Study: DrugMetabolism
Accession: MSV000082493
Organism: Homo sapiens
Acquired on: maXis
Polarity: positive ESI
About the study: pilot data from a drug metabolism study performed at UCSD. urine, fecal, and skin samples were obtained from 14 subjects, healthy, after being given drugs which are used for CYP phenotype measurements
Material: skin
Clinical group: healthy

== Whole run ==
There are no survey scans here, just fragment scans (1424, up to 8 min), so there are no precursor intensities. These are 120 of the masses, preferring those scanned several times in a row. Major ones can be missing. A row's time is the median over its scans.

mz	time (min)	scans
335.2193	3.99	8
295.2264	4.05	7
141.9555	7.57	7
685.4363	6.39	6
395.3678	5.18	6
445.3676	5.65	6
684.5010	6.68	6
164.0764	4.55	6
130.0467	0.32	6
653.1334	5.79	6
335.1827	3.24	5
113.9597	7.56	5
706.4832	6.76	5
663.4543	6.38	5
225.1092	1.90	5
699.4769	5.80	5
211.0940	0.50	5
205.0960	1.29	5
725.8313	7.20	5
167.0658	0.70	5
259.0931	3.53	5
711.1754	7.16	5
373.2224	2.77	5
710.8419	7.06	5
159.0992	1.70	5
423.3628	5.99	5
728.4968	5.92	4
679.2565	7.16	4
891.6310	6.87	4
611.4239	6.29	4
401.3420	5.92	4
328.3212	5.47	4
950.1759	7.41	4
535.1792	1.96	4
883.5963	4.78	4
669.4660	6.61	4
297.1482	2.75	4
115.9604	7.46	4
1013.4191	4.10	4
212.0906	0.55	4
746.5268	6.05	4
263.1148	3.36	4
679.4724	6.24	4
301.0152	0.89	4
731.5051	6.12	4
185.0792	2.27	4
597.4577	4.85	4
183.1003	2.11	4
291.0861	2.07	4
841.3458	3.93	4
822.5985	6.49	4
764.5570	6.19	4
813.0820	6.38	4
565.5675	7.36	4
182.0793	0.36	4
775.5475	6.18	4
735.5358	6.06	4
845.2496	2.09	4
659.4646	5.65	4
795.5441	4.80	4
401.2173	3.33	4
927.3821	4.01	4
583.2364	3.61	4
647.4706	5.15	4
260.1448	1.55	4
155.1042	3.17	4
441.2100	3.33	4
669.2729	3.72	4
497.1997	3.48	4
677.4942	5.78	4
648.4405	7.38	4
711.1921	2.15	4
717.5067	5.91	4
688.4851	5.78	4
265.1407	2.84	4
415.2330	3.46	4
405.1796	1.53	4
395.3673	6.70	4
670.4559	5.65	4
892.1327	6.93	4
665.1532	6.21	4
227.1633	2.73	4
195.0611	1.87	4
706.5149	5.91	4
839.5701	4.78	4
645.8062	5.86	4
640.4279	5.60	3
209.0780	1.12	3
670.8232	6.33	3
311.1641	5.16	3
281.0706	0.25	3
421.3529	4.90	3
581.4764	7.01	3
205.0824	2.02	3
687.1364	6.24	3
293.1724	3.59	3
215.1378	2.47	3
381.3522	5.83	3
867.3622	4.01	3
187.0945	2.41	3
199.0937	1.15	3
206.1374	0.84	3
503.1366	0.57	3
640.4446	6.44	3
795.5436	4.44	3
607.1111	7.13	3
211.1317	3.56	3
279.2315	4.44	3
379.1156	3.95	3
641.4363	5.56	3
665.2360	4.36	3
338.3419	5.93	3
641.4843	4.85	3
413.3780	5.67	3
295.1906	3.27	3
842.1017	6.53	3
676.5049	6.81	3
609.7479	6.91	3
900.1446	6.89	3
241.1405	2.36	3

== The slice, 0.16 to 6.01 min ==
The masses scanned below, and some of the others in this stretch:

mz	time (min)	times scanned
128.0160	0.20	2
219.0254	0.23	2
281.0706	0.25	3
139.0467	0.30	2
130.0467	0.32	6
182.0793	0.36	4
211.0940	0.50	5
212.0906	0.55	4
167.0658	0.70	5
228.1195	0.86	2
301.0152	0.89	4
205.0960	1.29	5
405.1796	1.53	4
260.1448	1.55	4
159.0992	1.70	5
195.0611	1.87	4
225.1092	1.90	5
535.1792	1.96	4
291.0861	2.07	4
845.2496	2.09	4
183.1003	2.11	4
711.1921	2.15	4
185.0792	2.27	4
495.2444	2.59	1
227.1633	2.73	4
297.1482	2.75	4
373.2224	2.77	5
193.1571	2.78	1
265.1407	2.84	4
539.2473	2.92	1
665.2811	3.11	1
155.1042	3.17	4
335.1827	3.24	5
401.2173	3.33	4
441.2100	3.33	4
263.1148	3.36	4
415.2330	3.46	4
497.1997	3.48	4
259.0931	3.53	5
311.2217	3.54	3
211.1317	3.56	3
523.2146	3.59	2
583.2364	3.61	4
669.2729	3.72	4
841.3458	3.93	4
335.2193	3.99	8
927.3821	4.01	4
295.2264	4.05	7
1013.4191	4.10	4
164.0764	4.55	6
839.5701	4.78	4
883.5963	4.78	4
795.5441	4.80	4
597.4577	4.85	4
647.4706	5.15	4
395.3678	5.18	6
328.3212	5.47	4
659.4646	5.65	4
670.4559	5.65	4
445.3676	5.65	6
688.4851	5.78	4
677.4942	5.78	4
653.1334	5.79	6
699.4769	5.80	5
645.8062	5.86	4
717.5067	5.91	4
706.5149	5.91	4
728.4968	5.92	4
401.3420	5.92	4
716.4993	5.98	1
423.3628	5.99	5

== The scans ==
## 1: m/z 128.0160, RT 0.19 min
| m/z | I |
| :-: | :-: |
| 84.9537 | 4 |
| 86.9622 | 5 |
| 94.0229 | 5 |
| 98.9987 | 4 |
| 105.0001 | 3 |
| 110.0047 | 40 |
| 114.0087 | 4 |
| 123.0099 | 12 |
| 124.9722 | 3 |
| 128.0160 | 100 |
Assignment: Precursor loses H2O to 110.0047. Tentatively Pyrithione, On1ccccc1=S (C5H5NOS, [M+H]+). Confidence 0.62. Likely class: Pyridines and derivatives. This scan alone may not settle the call.
Ranked candidates for C5H5NOS [M+H]+:
0.62 Pyrithione, On1ccccc1=S
0.38 none of these

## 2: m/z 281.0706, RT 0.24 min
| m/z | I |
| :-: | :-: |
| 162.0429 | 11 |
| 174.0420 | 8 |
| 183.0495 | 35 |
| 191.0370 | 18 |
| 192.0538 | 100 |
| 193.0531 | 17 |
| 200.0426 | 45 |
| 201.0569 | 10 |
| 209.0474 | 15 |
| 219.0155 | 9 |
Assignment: Likely calcium adduct ion: CaC12H17O5+. Confidence 0.55.

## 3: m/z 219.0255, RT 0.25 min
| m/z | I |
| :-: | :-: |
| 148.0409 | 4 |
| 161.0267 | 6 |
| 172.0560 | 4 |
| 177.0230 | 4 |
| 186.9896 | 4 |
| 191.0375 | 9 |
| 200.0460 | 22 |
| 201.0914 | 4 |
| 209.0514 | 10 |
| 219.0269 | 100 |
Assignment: Formula: undetermined. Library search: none.

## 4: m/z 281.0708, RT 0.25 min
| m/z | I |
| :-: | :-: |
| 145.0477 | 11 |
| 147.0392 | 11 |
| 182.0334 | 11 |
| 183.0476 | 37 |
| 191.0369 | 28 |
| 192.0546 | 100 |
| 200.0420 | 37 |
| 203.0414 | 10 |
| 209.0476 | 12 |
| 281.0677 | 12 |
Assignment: Likely calcium adduct ion: CaC12H17O5+. Confidence 0.55.

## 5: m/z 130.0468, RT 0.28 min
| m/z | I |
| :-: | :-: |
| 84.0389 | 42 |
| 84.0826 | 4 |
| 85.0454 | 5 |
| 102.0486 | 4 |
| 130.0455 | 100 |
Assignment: Ion formula C3H9NNaO3+; adduct and structure open. This scan alone may not settle the call.

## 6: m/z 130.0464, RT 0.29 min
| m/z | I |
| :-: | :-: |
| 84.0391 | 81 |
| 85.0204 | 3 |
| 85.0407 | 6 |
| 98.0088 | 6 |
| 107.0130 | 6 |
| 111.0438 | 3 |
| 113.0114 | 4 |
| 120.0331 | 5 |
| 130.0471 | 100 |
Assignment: Ion formula C3H9NNaO3+; adduct and structure open. This scan alone may not settle the call.

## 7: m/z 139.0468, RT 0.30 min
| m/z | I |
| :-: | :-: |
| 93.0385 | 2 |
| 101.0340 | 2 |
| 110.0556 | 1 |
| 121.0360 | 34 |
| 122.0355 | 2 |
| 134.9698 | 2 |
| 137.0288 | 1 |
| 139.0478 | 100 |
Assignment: Precursor loses H2O to 121.0360. Best ion formula, uncertain: C4H8N2NaO2+. Confidence 0.60.

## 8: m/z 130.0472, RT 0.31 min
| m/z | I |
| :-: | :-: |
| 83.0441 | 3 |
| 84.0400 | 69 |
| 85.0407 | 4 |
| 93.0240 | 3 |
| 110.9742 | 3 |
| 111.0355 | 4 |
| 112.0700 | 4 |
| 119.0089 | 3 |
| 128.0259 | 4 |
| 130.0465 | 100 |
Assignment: Ion formula C3H9NNaO3+; adduct and structure open. This scan alone may not settle the call. Confidence 0.94.

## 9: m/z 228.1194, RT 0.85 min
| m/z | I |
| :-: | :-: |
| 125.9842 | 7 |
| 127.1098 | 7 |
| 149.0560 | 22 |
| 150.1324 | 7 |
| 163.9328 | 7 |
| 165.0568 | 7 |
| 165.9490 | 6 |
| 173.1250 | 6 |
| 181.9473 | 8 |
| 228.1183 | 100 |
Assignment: Best ion formula, uncertain: C9H19NNaO4+. This ion alone may not settle the call.

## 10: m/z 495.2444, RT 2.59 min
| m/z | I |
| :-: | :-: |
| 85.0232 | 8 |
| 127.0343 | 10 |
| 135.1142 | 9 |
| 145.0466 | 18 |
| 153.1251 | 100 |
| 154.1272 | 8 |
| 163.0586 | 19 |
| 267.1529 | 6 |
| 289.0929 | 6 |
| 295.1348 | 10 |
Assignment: Best ion formula, uncertain: C22H39O12+. Confidence 0.65.

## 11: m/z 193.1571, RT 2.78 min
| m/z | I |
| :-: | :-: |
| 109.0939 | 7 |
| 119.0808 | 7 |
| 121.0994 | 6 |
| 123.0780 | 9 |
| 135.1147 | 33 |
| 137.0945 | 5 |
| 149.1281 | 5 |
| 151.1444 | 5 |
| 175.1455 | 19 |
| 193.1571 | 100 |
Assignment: Precursor loses H2O to 175.1455, C4H8 to 137.0945. Best ion formula, uncertain: C13H21O+. Confidence 0.86.
Ranked candidates for C13H20O [M+H]+:
0.25 beta-ionone, CC(=O)C=CC1=C(C)CCCC1(C)C
0.08 Ionone, CC(=O)C=CC1C(C)=CCCC1(C)C
0.05 Cycloionone, CC1=CC=C2C(C)(C)CCCC2(C)O1
0.62 none of these

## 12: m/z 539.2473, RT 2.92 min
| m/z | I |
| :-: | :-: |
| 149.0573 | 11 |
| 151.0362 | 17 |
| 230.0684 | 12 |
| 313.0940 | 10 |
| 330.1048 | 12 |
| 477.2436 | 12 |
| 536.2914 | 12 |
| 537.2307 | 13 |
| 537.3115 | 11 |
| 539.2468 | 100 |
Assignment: Best ion formula, uncertain: C25H40NaO11+. This ion alone may not settle the call. Confidence 0.73.

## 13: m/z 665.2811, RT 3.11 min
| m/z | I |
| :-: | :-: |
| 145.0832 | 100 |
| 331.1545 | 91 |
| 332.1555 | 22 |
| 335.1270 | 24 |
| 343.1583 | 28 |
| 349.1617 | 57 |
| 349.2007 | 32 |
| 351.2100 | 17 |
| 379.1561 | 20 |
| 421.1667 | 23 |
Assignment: Best ion formula, uncertain: C33H45O14+. Confidence 0.54.

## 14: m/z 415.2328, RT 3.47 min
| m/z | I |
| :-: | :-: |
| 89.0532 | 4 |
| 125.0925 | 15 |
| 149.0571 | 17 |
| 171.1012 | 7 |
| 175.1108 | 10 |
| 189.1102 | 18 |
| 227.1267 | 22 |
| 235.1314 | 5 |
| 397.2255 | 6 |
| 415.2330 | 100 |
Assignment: Best ion formula, uncertain: C21H35O8+.

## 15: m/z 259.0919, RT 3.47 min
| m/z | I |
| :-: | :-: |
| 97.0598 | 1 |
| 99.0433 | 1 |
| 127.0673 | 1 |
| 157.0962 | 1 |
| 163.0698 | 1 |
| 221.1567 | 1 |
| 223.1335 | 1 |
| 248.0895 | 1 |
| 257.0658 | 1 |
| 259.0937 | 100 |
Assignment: Best ion formula, uncertain: C13H16NaO4+. This scan alone may not settle the call.

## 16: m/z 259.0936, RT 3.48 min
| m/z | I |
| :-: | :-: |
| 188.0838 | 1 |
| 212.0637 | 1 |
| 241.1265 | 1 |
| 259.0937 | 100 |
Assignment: Best ion formula, uncertain: C13H16NaO4+. This scan alone may not settle the call.

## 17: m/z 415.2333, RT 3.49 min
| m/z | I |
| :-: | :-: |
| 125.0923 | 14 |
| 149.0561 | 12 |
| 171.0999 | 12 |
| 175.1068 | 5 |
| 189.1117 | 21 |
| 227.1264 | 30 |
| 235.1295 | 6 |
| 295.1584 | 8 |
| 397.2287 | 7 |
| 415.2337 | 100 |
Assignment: Best ion formula, uncertain: C21H35O8+.

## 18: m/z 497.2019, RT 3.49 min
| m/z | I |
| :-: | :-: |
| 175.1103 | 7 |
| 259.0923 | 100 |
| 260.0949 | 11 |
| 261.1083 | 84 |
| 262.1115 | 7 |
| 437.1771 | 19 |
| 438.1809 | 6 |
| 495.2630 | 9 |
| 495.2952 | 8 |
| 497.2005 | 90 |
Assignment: Precursor loses C2H4O2 to 437.1771. Best ion formula, uncertain: C22H34NaO11+. This scan alone may not settle the call. Confidence 0.71.

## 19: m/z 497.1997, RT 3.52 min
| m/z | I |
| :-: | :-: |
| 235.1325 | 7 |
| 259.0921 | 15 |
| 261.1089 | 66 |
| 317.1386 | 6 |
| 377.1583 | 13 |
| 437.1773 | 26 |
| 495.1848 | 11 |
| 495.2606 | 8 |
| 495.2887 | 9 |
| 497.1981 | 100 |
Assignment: Precursor loses C2H4O2 to 437.1773. Best ion formula, uncertain: C22H34NaO11+. This scan alone may not settle the call. Confidence 0.71.

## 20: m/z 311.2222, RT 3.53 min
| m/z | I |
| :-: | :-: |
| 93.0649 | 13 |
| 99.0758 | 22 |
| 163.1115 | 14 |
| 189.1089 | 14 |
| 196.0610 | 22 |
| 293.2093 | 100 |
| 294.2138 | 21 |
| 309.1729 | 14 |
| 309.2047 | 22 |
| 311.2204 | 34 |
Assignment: Precursor loses H2O to 293.2093. Best ion formula, uncertain: C18H31O4+.

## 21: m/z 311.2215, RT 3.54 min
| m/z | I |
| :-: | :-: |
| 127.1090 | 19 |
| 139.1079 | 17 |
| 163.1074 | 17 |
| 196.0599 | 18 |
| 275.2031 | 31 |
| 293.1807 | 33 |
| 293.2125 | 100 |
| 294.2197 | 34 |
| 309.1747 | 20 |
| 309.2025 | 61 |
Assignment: Best ion formula, uncertain: C18H31O4+. Some main peaks are unassigned, so the spectrum may be mixed.

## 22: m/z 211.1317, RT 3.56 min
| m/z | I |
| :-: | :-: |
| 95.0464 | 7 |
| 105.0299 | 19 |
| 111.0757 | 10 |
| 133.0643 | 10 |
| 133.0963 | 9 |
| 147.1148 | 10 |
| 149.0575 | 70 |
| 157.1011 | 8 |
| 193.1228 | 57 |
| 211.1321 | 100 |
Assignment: Precursor loses 3 H2O to 157.1011, CH2O2 + H2O to 147.1148. Likely formula C12H18O3 ([M+H]+, ion C12H19O3+). Confidence 0.81.

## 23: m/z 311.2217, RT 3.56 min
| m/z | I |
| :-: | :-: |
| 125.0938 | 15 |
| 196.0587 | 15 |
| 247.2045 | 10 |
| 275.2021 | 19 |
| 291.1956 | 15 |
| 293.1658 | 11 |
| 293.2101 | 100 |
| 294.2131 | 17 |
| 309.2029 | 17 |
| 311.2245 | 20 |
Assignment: Precursor loses H2O to 293.2101, CH2O2 + H2O to 247.2045. Likely formula C18H30O4 ([M+H]+, ion C18H31O4+). Confidence 0.79.

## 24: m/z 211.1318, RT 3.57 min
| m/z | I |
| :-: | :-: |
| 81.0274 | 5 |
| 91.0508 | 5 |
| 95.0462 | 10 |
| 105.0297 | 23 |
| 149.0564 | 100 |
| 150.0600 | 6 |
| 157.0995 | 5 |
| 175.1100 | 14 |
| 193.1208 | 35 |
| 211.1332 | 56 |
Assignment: Precursor loses H2O to 193.1208, 2 H2O to 175.1100. Ion formula C12H19O3+; adduct and structure open. This scan alone may not settle the call. Some main peaks are unassigned, so the spectrum may be mixed.

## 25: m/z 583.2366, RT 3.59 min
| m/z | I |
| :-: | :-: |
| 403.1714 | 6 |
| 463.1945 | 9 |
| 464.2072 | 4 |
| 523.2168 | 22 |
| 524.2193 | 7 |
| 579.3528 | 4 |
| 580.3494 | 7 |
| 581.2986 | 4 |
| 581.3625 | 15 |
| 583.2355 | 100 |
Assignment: Precursor loses C2H4O2 to 523.2168, C6H12O6 to 403.1714. Best ion formula, uncertain: C26H40NaO13+. This scan alone may not settle the call.

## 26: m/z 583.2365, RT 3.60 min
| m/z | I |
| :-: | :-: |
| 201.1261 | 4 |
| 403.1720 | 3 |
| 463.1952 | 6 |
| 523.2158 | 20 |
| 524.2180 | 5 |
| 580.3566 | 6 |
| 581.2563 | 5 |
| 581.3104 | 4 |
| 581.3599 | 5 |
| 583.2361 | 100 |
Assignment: Precursor loses C2H4O2 to 523.2158, C6H12O6 to 403.1720. Best ion formula, uncertain: C26H40NaO13+. This scan alone may not settle the call. Confidence 0.77.

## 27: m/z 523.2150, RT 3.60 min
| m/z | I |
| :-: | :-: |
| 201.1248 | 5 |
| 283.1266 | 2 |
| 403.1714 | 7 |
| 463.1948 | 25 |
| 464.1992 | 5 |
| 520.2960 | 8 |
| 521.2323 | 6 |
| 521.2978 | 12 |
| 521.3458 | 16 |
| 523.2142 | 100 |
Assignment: Precursor loses C2H4O2 to 463.1948. Best ion formula, uncertain: C24H36NaO11+. This scan alone may not settle the call.

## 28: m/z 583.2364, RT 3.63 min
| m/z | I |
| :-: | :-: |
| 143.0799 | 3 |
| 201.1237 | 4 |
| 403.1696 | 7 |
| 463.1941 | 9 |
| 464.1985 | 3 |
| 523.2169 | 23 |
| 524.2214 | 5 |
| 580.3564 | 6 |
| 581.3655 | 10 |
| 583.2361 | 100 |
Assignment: Precursor loses C2H4O2 to 523.2169, C6H12O6 to 403.1696. Best ion formula, uncertain: C26H40NaO13+. Confidence 0.58.

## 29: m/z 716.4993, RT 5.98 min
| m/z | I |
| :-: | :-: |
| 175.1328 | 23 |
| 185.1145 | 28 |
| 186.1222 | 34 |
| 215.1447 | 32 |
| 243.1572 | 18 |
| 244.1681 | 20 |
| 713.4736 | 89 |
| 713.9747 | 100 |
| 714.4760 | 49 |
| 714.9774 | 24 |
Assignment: Formula: undetermined. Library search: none.

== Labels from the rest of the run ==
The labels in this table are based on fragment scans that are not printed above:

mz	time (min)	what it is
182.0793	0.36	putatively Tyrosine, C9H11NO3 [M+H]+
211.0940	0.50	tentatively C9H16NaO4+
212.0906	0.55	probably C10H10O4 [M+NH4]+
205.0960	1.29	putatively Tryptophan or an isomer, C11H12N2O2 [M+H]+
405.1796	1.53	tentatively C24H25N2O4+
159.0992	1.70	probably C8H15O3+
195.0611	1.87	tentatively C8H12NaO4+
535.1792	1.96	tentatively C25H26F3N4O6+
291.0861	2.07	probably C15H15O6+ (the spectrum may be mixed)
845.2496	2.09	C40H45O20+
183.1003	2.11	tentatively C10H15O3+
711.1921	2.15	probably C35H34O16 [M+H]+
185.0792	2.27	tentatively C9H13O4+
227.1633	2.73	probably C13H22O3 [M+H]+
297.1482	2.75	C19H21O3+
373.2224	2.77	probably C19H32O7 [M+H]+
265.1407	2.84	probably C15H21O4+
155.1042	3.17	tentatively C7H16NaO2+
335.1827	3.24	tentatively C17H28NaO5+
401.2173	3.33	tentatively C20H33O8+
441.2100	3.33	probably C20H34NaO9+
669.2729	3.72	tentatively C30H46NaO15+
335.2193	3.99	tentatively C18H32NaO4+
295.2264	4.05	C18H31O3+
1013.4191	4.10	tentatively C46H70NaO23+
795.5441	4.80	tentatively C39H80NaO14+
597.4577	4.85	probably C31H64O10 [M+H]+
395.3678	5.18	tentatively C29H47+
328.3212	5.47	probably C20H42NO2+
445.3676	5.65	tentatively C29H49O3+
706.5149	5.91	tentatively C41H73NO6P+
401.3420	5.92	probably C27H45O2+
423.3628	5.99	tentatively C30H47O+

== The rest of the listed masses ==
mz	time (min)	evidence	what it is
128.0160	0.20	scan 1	tentatively Pyrithione, C5H5NOS [M+H]+
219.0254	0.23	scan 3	unknown
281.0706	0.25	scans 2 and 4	probably a calcium adduct ion
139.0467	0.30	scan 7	tentatively C4H8N2NaO2+
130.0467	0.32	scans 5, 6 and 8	probably C3H9NNaO3+
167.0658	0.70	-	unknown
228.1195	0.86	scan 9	tentatively C9H19NNaO4+
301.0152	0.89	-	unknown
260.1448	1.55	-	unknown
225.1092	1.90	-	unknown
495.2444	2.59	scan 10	tentatively C22H39O12+
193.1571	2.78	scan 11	tentatively C13H21O+
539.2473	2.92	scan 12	tentatively C25H40NaO11+
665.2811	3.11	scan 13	tentatively C33H45O14+
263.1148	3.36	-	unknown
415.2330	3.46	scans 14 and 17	tentatively C21H35O8+
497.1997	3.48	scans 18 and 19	tentatively C22H34NaO11+
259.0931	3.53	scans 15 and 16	tentatively C13H16NaO4+
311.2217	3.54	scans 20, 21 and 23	probably C18H30O4 [M+H]+
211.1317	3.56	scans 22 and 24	probably C12H18O3 [M+H]+
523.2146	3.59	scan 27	tentatively C24H36NaO11+
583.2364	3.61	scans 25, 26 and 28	tentatively C26H40NaO13+
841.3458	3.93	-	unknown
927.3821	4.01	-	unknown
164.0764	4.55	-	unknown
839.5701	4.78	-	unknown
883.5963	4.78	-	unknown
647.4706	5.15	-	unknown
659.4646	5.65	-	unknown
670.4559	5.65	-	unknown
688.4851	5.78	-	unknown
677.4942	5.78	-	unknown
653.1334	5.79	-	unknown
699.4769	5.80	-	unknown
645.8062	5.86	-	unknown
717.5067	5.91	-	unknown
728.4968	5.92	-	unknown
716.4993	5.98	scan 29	unknown